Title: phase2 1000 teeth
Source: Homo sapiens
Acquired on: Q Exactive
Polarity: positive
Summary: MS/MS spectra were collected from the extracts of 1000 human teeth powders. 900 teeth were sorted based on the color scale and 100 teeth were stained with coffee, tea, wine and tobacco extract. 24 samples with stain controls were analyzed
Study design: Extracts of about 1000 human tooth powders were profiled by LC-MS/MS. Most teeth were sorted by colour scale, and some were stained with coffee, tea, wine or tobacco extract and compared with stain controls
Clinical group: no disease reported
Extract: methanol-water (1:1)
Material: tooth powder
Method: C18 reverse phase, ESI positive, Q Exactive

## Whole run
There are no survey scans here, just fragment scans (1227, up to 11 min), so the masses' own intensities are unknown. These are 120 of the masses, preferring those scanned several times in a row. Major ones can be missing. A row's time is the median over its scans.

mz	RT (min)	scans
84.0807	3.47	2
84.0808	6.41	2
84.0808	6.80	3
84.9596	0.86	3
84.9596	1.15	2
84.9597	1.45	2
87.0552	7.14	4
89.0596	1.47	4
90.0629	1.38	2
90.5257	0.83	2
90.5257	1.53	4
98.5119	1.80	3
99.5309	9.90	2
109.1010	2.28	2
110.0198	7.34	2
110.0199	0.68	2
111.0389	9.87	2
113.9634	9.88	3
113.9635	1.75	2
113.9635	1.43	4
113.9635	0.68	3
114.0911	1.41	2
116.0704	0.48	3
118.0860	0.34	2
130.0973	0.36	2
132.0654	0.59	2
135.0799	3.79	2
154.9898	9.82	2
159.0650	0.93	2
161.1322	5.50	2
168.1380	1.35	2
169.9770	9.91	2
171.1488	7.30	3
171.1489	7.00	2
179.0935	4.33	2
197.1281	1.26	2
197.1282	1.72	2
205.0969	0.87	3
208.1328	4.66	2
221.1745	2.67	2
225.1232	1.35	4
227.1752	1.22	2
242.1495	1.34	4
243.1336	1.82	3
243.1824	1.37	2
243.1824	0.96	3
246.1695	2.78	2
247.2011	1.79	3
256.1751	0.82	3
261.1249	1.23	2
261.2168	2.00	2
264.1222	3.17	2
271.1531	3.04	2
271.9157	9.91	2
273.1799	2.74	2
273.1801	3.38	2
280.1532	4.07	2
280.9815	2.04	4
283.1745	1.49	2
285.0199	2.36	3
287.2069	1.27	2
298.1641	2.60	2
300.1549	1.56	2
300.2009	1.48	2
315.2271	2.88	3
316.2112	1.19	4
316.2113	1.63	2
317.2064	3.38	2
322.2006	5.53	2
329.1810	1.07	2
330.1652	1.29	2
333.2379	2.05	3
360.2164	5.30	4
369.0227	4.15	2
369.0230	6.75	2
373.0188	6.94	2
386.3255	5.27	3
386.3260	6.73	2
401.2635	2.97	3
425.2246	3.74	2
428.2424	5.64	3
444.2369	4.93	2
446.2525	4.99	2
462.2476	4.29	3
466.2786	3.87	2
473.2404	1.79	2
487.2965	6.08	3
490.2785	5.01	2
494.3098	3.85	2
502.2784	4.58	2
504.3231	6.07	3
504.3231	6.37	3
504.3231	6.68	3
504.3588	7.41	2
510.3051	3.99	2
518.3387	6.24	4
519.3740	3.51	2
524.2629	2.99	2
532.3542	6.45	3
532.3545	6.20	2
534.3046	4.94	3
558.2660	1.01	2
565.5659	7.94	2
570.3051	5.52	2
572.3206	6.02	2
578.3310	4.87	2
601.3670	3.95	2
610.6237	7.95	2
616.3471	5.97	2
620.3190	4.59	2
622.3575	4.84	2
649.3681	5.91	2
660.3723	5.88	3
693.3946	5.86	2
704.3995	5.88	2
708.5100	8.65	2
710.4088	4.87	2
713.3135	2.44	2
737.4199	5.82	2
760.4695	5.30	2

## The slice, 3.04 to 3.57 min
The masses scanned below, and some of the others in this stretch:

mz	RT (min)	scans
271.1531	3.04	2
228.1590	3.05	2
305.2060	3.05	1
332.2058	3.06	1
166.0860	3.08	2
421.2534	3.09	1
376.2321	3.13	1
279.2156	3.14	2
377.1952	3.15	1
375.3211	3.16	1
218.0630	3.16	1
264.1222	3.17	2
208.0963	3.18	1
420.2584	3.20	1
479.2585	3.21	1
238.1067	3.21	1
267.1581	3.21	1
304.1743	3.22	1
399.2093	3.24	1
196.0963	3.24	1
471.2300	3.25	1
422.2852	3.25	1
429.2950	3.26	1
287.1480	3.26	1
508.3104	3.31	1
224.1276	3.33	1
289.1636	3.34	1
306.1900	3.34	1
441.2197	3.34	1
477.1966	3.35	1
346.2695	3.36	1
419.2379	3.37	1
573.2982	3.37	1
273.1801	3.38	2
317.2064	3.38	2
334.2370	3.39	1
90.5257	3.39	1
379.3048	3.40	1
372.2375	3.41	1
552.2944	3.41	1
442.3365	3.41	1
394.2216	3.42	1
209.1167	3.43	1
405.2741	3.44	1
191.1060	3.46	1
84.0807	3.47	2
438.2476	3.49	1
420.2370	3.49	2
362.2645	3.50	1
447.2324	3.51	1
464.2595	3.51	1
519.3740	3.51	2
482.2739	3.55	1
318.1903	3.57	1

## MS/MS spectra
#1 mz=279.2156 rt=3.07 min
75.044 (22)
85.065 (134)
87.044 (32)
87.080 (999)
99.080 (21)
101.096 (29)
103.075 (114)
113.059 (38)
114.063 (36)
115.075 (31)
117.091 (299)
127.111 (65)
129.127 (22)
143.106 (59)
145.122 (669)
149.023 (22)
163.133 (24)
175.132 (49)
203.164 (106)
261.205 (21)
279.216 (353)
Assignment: Likely formula C14H30O5 ([M+H]+, ion C14H31O5+). (p = 0.97). Likely class: Organooxygen compounds.
Peak formulas, by exact mass: 85.065 C5H9O+; 87.080 C5H11O+ (C9H20O4 lost); 103.075 C5H11O2+ (C9H20O3 lost); 117.091 C6H13O2+ (C8H18O3 lost); 127.111 C8H15O+; 143.106 C8H15O2+; 145.122 C8H17O2+ (C6H14O3 lost); 175.132 C9H19O3+ (C5H12O2 lost); 203.164 C11H23O3+ (C3H8O2 lost); 279.216 C14H31O5+ precursor

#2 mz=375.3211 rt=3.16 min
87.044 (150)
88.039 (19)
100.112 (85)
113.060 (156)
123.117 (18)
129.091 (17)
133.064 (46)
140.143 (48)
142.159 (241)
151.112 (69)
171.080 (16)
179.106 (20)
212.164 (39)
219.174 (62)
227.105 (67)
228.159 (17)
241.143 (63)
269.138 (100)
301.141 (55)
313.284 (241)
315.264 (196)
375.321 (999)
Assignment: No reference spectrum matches. Tentative formulas, best first: C20H43N2O4+ 0.33. By mass alone: 151.112 C10H15O+, 142.159 C9H20N+, 140.143 C9H18N+, 129.091 C7H13O2+, 123.117 C9H15+, 113.060 C6H9O2+, 100.112 C6H14N+, 88.039 C3H6NO2+, 87.044 C4H7O2+.

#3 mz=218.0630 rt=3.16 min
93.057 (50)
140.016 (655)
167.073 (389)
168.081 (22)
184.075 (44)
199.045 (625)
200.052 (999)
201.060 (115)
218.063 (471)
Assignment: Likely formula C12H11NOS ([M+H]+, ion C12H12NOS+). (p = 0.99).
Peak formulas, by exact mass: 140.016 C6H6NOS+ (C6H6 lost); 167.073 C12H9N+•; 184.075 C12H10NO+ (H2S lost); 199.045 C12H9NS+•; 200.052 C12H10NS+ (H2O lost); 201.060 C12H11NS+•; 218.063 C12H12NOS+ precursor
Candidates for C12H11NOS [M+H]+, with the chance of each: 2-(benzenesulfinyl)aniline, Nc1ccccc1S(=O)c1ccccc1 (0.30); N-(2-phenylsulfanylphenyl)hydroxylamine, ONc1ccccc1Sc1ccccc1 (0.11); 3-benzyl-1-hydroxypyridine-2-thione, On1cccc(Cc2ccccc2)c1=S (0.08); not listed (0.51)

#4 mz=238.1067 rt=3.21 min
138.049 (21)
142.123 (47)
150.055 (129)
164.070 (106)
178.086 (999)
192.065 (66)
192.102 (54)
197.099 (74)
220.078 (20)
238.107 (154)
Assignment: Ion formula C12H16NO4+; adduct and structure open. (p = 1.00).
Peak formulas, by exact mass: 150.055 C8H8NO2+ (C4H8O2 lost); 164.070 C9H10NO2+ (C3H6O2 lost); 178.086 C10H12NO2+ (C2H4O2 lost); 192.065 C10H10NO3+ (C2H6O lost); 192.102 C11H14NO2+ (CH2O2 lost); 238.107 C12H16NO4+ precursor

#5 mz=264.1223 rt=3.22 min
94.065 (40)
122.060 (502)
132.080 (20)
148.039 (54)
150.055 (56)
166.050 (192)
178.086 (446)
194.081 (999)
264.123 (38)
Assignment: Ion formula C14H18NO4+; adduct and structure open. (p = 0.99).
Peak formulas, by exact mass: 122.060 C7H8NO+ (C7H10O3 lost); 148.039 C8H6NO2+ (C6H12O2 lost); 150.055 C8H8NO2+ (C6H10O2 lost); 166.050 C8H8NO3+ (C6H10O lost); 178.086 C10H12NO2+ (C4H6O2 lost); 194.081 C10H12NO3+ (C4H6O lost); 264.123 C14H18NO4+ precursor

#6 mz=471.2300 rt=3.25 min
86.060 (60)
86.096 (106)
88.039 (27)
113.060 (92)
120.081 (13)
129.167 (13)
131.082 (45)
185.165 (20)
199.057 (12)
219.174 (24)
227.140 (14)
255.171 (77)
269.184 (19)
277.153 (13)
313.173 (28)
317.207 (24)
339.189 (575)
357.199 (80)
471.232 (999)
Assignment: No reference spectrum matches. Formula: undetermined. Neutral losses: C5H8O4 to 339.189. By mass alone: 131.082 C5H11N2O2+, 113.060 C6H9O2+, 86.096 C5H12N+, 86.060 C4H8NO+.

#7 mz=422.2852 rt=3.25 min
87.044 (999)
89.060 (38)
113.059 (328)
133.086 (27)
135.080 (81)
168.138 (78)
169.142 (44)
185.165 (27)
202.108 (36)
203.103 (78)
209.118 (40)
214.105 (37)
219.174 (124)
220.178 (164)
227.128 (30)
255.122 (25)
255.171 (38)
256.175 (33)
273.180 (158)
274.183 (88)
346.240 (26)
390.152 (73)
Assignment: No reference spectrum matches. Formula: undetermined. By mass alone: 168.138 C10H18NO+, 135.080 C9H11O+, 113.059 C6H9O2+, 87.044 C4H7O2+.

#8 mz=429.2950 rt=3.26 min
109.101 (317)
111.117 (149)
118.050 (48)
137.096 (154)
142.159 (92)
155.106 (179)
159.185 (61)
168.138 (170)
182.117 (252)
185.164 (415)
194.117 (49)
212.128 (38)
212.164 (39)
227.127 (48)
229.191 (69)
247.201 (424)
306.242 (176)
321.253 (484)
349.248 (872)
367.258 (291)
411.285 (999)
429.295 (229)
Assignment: Likely formula C22H40N2O6 ([M+H]+, ion C22H41N2O6+). (p = 1.00).
Peak formulas, by exact mass: 109.101 C8H13+; 111.117 C8H15+; 118.050 C4H8NO3+; 137.096 C9H13O+; 142.159 C9H20N+; 155.106 C9H15O2+; 159.185 C9H23N2+; 168.138 C10H18NO+; 182.117 C10H16NO2+; 185.164 C10H21N2O+; 194.117 C11H16NO2+; 227.127 C12H19O4+; 229.191 C12H25N2O2+; 247.201 C12H27N2O3+ (C10H14O3 lost); 306.242 C19H32NO2+ (C3H9NO4 lost); 321.253 C19H33N2O2+ (C3H8O4 lost); 349.248 C20H33N2O3+; 367.258 C20H35N2O4+ (C2H6O2 lost); 411.285 C22H39N2O5+ (H2O lost); 429.295 C22H41N2O6+ precursor

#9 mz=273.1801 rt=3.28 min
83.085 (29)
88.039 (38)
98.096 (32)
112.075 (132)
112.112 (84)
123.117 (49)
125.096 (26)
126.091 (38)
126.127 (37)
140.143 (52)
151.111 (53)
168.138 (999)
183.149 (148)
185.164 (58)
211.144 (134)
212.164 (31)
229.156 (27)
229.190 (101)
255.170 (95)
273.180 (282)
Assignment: Ion formula C13H25N2O4+; adduct and structure open. (p = 1.00).
Peak formulas, by exact mass: 112.075 C6H10NO+ (C7H15NO3 lost); 112.112 C7H14N+ (C6H11NO4 lost); 123.117 C9H15+ (C4H10N2O4 lost); 140.143 C9H18N+ (C4H7NO4 lost); 151.111 C10H15O+ (C3H10N2O3 lost); 168.138 C10H18NO+ (C3H7NO3 lost); 183.149 C10H19N2O+ (C3H6O3 lost); 185.164 C10H21N2O+ (C3H4O3 lost); 211.144 C11H19N2O2+ (C2H6O2 lost); 229.190 C12H25N2O2+ (CO2 lost); 255.170 C13H23N2O3+ (H2O lost); 273.180 C13H25N2O4+ precursor

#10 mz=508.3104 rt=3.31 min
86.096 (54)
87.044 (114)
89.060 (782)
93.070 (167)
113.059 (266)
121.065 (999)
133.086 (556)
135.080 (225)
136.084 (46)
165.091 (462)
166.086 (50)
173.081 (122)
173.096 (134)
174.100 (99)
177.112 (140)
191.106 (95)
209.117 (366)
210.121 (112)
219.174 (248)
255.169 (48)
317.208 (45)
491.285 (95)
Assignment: Likely OCCOCCOCCOCCOCCOCCOCCOCCOCCOc1ccccc1 (C24H42O10, [M+NH4]+). (p = 0.74). Likely class: Phenol ethers.
Peak formulas, by exact mass: 87.044 C4H7O2+; 89.060 C4H9O2+; 93.070 C7H9+; 113.059 C6H9O2+; 121.065 C8H9O+; 133.086 C6H13O3+; 135.080 C9H11O+; 165.091 C10H13O2+; 166.086 C9H12NO2+; 173.081 C8H13O4+; 173.096 C12H13O+; 177.112 C8H17O4+; 191.106 C12H15O2+; 209.117 C12H17O3+; 219.174 C15H23O+; 491.285 C24H43O10+ (NH3 lost)
Candidates for C24H42O10 [M+NH4]+, with the chance of each: OCCOCCOCCOCCOCCOCCOCCOCCOCCOc1ccccc1 (0.74); not listed (0.26)

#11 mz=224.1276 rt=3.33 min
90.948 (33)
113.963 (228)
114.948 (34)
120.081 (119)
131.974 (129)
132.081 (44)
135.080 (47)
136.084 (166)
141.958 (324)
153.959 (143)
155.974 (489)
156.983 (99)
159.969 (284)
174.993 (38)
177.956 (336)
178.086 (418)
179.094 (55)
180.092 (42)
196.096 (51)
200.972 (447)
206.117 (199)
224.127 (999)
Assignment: Ion formula C12H18NO3+; adduct and structure open. A better scan would help confirm this. Some main peaks are unassigned, so the spectrum may be mixed.

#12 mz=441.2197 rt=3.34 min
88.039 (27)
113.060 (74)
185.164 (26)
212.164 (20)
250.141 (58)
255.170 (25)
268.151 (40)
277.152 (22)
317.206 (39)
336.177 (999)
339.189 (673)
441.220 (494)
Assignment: Likely formula C19H34N2O8 ([M+Na]+, ion C19H34N2NaO8+). (p = 0.96).
Peak formulas, by exact mass: 113.060 C6H9O2+; 250.141 C12H21NNaO3+ (C7H13NO5 lost); 336.177 C16H27NNaO5+ (C3H7NO3 lost); 339.189 C15H28N2NaO5+ (C4H6O3 lost); 441.220 C19H34N2NaO8+ precursor

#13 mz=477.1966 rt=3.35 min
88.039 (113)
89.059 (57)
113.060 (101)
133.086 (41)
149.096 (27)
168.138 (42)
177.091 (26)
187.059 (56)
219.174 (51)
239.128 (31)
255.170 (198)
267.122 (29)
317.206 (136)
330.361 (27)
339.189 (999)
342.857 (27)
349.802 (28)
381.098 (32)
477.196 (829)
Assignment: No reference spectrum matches. Formula: undetermined. By mass alone: 113.060 C6H9O2+, 89.059 C4H9O2+, 88.039 C3H6NO2+.

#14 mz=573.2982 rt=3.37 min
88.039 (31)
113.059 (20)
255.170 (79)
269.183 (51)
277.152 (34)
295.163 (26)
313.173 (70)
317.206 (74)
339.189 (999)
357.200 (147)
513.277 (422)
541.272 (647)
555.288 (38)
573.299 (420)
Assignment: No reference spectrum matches. Tentative formulas, best first: C25H46N2NaO11+ 0.13. Neutral losses: CH4O to 541.272, C2H4O2 to 513.277.

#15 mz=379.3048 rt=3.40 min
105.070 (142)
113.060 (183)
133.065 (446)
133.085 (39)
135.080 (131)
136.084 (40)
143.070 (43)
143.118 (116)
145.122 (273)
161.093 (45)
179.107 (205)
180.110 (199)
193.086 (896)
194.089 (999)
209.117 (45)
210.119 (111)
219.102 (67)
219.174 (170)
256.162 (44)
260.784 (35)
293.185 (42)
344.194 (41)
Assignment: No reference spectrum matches. Formula: undetermined. By mass alone: 145.122 C8H17O2+, 143.118 C7H15N2O+, 135.080 C9H11O+, 113.060 C6H9O2+, 105.070 C8H9+.

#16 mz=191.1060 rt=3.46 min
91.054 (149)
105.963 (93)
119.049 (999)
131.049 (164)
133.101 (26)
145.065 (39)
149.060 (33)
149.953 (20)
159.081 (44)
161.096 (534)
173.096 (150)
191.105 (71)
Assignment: Ion formula C12H15O2+; adduct and structure open. (p = 1.00).
Peak formulas, by exact mass: 91.054 C7H7+ (C5H8O2 lost); 119.049 C8H7O+ (C4H8O lost); 131.049 C9H7O+ (C3H8O lost); 159.081 C11H11O+ (CH4O lost); 161.096 C11H13O+ (CH2O lost); 173.096 C12H13O+ (H2O lost); 191.105 C12H15O2+ precursor

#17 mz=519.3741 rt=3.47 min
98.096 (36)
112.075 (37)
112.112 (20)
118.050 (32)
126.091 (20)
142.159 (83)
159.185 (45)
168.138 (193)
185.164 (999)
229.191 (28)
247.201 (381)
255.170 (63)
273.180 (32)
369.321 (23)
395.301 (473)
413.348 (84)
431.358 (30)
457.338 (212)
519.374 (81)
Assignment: Likely formula C25H50N4O7 ([M+H]+, ion C25H51N4O7+). (p = 0.94).
Peak formulas, by exact mass: 142.159 C9H20N+; 159.185 C9H23N2+; 168.138 C10H18NO+; 185.164 C10H21N2O+; 247.201 C12H27N2O3+; 255.170 C13H23N2O3+; 395.301 C20H43O7+ (C5H8N4 lost); 413.348 C22H45N4O3+ (C3H6O4 lost); 457.338 C23H45N4O5+ (C2H6O2 lost); 519.374 C25H51N4O7+ precursor
Candidates for C25H50N4O7 [M+H]+, with the chance of each: O=C(NCCCCCCCCCNC(=O)OCCO)NCCCCCCCCCNC(=O)OCCO (in silico) (0.20); not listed (0.80)

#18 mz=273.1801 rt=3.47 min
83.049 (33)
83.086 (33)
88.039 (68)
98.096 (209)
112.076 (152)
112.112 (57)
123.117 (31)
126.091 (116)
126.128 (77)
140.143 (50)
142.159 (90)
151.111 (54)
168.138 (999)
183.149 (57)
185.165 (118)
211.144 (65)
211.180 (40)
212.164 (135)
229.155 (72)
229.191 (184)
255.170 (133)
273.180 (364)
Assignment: Ion formula C13H25N2O4+; adduct and structure open. (p = 1.00).
Peak formulas, by exact mass: 88.039 C3H6NO2+ (C10H19NO2 lost); 98.096 C6H12N+ (C7H13NO4 lost); 112.076 C6H10NO+ (C7H15NO3 lost); 112.112 C7H14N+ (C6H11NO4 lost); 126.091 C7H12NO+ (C6H13NO3 lost); 126.128 C8H16N+ (C5H9NO4 lost); 140.143 C9H18N+ (C4H7NO4 lost); 142.159 C9H20N+ (C4H5NO4 lost); 151.111 C10H15O+ (C3H10N2O3 lost); 168.138 C10H18NO+ (C3H7NO3 lost); 183.149 C10H19N2O+ (C3H6O3 lost); 185.165 C10H21N2O+ (C3H4O3 lost); 211.144 C11H19N2O2+ (C2H6O2 lost); 212.164 C12H22NO2+ (CH3NO2 lost); 229.155 C11H21N2O3+ (C2H4O lost); 229.191 C12H25N2O2+ (CO2 lost); 255.170 C13H23N2O3+ (H2O lost); 273.180 C13H25N2O4+ precursor

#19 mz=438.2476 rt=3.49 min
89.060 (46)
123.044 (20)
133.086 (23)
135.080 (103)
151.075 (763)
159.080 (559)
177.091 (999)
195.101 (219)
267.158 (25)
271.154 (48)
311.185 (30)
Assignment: Likely formula C23H32O7 ([M+NH4]+, ion C23H36NO7+). (p = 0.99).
Peak formulas, by exact mass: 89.060 C4H9O2+; 135.080 C9H11O+; 151.075 C9H11O2+; 159.080 C11H11O+; 177.091 C11H13O2+; 195.101 C11H15O3+; 271.154 C14H23O5+ (C9H13NO2 lost)

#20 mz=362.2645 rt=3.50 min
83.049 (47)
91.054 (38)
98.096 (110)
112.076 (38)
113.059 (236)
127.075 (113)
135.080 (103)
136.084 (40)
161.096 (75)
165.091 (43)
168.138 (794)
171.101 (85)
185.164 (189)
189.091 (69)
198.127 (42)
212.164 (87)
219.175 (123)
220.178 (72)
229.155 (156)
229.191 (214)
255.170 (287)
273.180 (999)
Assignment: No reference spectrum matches. Tentative formulas, best first: C17H36N3O5+ 0.28. By mass alone: 171.101 C9H15O3+, 168.138 C10H18NO+, 135.080 C9H11O+, 127.075 C7H11O2+, 113.059 C6H9O2+, 98.096 C6H12N+.

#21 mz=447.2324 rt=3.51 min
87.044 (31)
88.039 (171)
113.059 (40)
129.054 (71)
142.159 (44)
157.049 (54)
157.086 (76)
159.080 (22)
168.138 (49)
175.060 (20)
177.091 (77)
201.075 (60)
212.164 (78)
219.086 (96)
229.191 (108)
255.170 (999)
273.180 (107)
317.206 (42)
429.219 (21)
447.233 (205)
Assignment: Tentative composition C20H35N2O9+. (p = 0.85). Likely class: Carboxylic acids and derivatives. This ion alone may not settle the call.
Peak formulas, by exact mass: 88.039 C3H6NO2+; 113.059 C6H9O2+; 129.054 C6H9O3+; 142.159 C9H20N+; 157.049 C7H9O4+; 157.086 C8H13O3+; 168.138 C10H18NO+; 177.091 C11H13O2+; 201.075 C9H13O5+; 212.164 C12H22NO2+; 219.086 C9H15O6+; 229.191 C12H25N2O2+; 255.170 C13H23N2O3+ (C7H12O6 lost); 273.180 C13H25N2O4+ (C7H10O5 lost); 317.206 C15H29N2O5+ (C5H6O4 lost); 447.233 C20H35N2O9+ precursor

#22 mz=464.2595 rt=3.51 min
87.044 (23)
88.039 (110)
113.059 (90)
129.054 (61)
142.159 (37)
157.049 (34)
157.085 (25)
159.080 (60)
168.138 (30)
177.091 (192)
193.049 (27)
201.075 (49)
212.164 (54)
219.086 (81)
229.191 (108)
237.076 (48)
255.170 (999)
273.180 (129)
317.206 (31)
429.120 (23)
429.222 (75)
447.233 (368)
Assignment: Tentative composition C20H38N3O9+. This ion alone may not settle the call. (p = 0.85).
Peak formulas, by exact mass: 88.039 C3H6NO2+; 113.059 C6H9O2+; 129.054 C6H9O3+; 159.080 C11H11O+; 177.091 C11H13O2+; 201.075 C9H13O5+; 212.164 C12H22NO2+; 219.086 C9H15O6+; 229.191 C12H25N2O2+; 237.076 C12H13O5+; 255.170 C13H23N2O3+; 273.180 C13H25N2O4+ (C7H13NO5 lost); 429.222 C20H33N2O8+ (H2O + NH3 lost); 447.233 C20H35N2O9+ (NH3 lost)

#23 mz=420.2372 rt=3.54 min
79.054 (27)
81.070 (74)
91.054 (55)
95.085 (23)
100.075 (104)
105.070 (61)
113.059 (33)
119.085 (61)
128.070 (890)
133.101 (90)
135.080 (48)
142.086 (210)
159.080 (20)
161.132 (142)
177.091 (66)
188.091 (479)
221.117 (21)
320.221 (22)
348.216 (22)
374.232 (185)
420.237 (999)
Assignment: Likely formula C23H33NO6 ([M+H]+, ion C23H34NO6+). (p = 0.85).
Peak formulas, by exact mass: 81.070 C6H9+; 91.054 C7H7+; 100.075 C5H10NO+; 105.070 C8H9+; 119.085 C9H11+; 128.070 C6H10NO2+; 133.101 C10H13+; 135.080 C9H11O+; 142.086 C7H12NO2+; 161.132 C12H17+; 177.091 C11H13O2+; 188.091 C8H14NO4+; 374.232 C22H32NO4+ (CH2O2 lost); 420.237 C23H34NO6+ precursor

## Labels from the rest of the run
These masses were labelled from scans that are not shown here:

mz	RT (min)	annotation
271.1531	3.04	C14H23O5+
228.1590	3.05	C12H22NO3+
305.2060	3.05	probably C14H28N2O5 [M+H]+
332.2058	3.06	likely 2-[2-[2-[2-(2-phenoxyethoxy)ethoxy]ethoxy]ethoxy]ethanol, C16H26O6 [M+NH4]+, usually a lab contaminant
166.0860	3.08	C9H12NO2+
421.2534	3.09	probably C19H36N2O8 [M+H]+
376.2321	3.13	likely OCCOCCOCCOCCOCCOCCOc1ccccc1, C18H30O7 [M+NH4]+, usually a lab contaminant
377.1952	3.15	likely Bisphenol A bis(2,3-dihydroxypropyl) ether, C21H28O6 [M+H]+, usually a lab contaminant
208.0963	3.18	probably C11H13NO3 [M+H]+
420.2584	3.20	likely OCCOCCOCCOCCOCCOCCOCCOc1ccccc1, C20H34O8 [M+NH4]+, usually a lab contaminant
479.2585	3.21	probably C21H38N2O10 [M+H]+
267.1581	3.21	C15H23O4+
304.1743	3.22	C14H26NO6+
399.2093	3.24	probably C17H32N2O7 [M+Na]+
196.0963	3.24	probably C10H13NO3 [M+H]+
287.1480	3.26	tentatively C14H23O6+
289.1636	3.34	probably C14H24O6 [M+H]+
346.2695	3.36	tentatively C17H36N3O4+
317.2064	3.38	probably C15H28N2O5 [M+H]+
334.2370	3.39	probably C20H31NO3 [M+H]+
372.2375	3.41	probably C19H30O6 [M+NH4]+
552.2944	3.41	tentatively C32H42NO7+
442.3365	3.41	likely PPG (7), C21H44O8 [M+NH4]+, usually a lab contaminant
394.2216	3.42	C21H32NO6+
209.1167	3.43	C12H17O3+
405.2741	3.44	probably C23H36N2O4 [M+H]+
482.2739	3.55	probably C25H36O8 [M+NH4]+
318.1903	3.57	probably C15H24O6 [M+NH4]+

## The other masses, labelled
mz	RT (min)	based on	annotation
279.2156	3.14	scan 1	probably C14H30O5 [M+H]+
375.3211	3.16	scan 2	unlabelled
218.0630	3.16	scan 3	probably C12H11NOS [M+H]+
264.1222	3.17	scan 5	C14H18NO4+
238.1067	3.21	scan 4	C12H16NO4+
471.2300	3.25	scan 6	unlabelled
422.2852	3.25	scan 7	unlabelled
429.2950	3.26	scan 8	probably C22H40N2O6 [M+H]+
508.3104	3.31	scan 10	likely OCCOCCOCCOCCOCCOCCOCCOCCOCCOc1ccccc1, C24H42O10 [M+NH4]+, usually a lab contaminant
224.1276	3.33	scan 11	probably C12H18NO3+ (the spectrum may be mixed)
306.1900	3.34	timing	probably [M+NH4]+ of the molecule that gives 289.1636 (C14H24O6)
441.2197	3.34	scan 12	probably C19H34N2O8 [M+Na]+
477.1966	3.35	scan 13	unlabelled
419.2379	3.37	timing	probably [M+H]+ of the molecule that gives 441.2197 (C19H34N2O8)
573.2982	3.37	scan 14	unlabelled
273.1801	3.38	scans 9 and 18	C13H25N2O4+
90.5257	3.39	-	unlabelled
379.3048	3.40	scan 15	unlabelled
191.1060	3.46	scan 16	C12H15O2+
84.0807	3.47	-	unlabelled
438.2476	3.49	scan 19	probably C23H32O7 [M+NH4]+
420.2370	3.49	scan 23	probably C23H33NO6 [M+H]+
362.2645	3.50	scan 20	unlabelled
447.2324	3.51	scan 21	tentatively C20H35N2O9+
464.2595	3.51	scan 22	tentatively C20H38N3O9+
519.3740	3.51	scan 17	probably C25H50N4O7 [M+H]+

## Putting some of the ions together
- At 3.34 min, 2 masses probably come from one molecule, C14H24O6: 289.1636 [M+H]+ and 306.1900 [M+NH4]+.
- At 3.34 min, 2 masses probably come from one molecule, C19H34N2O8: 441.2197 [M+Na]+ and 419.2379 [M+H]+.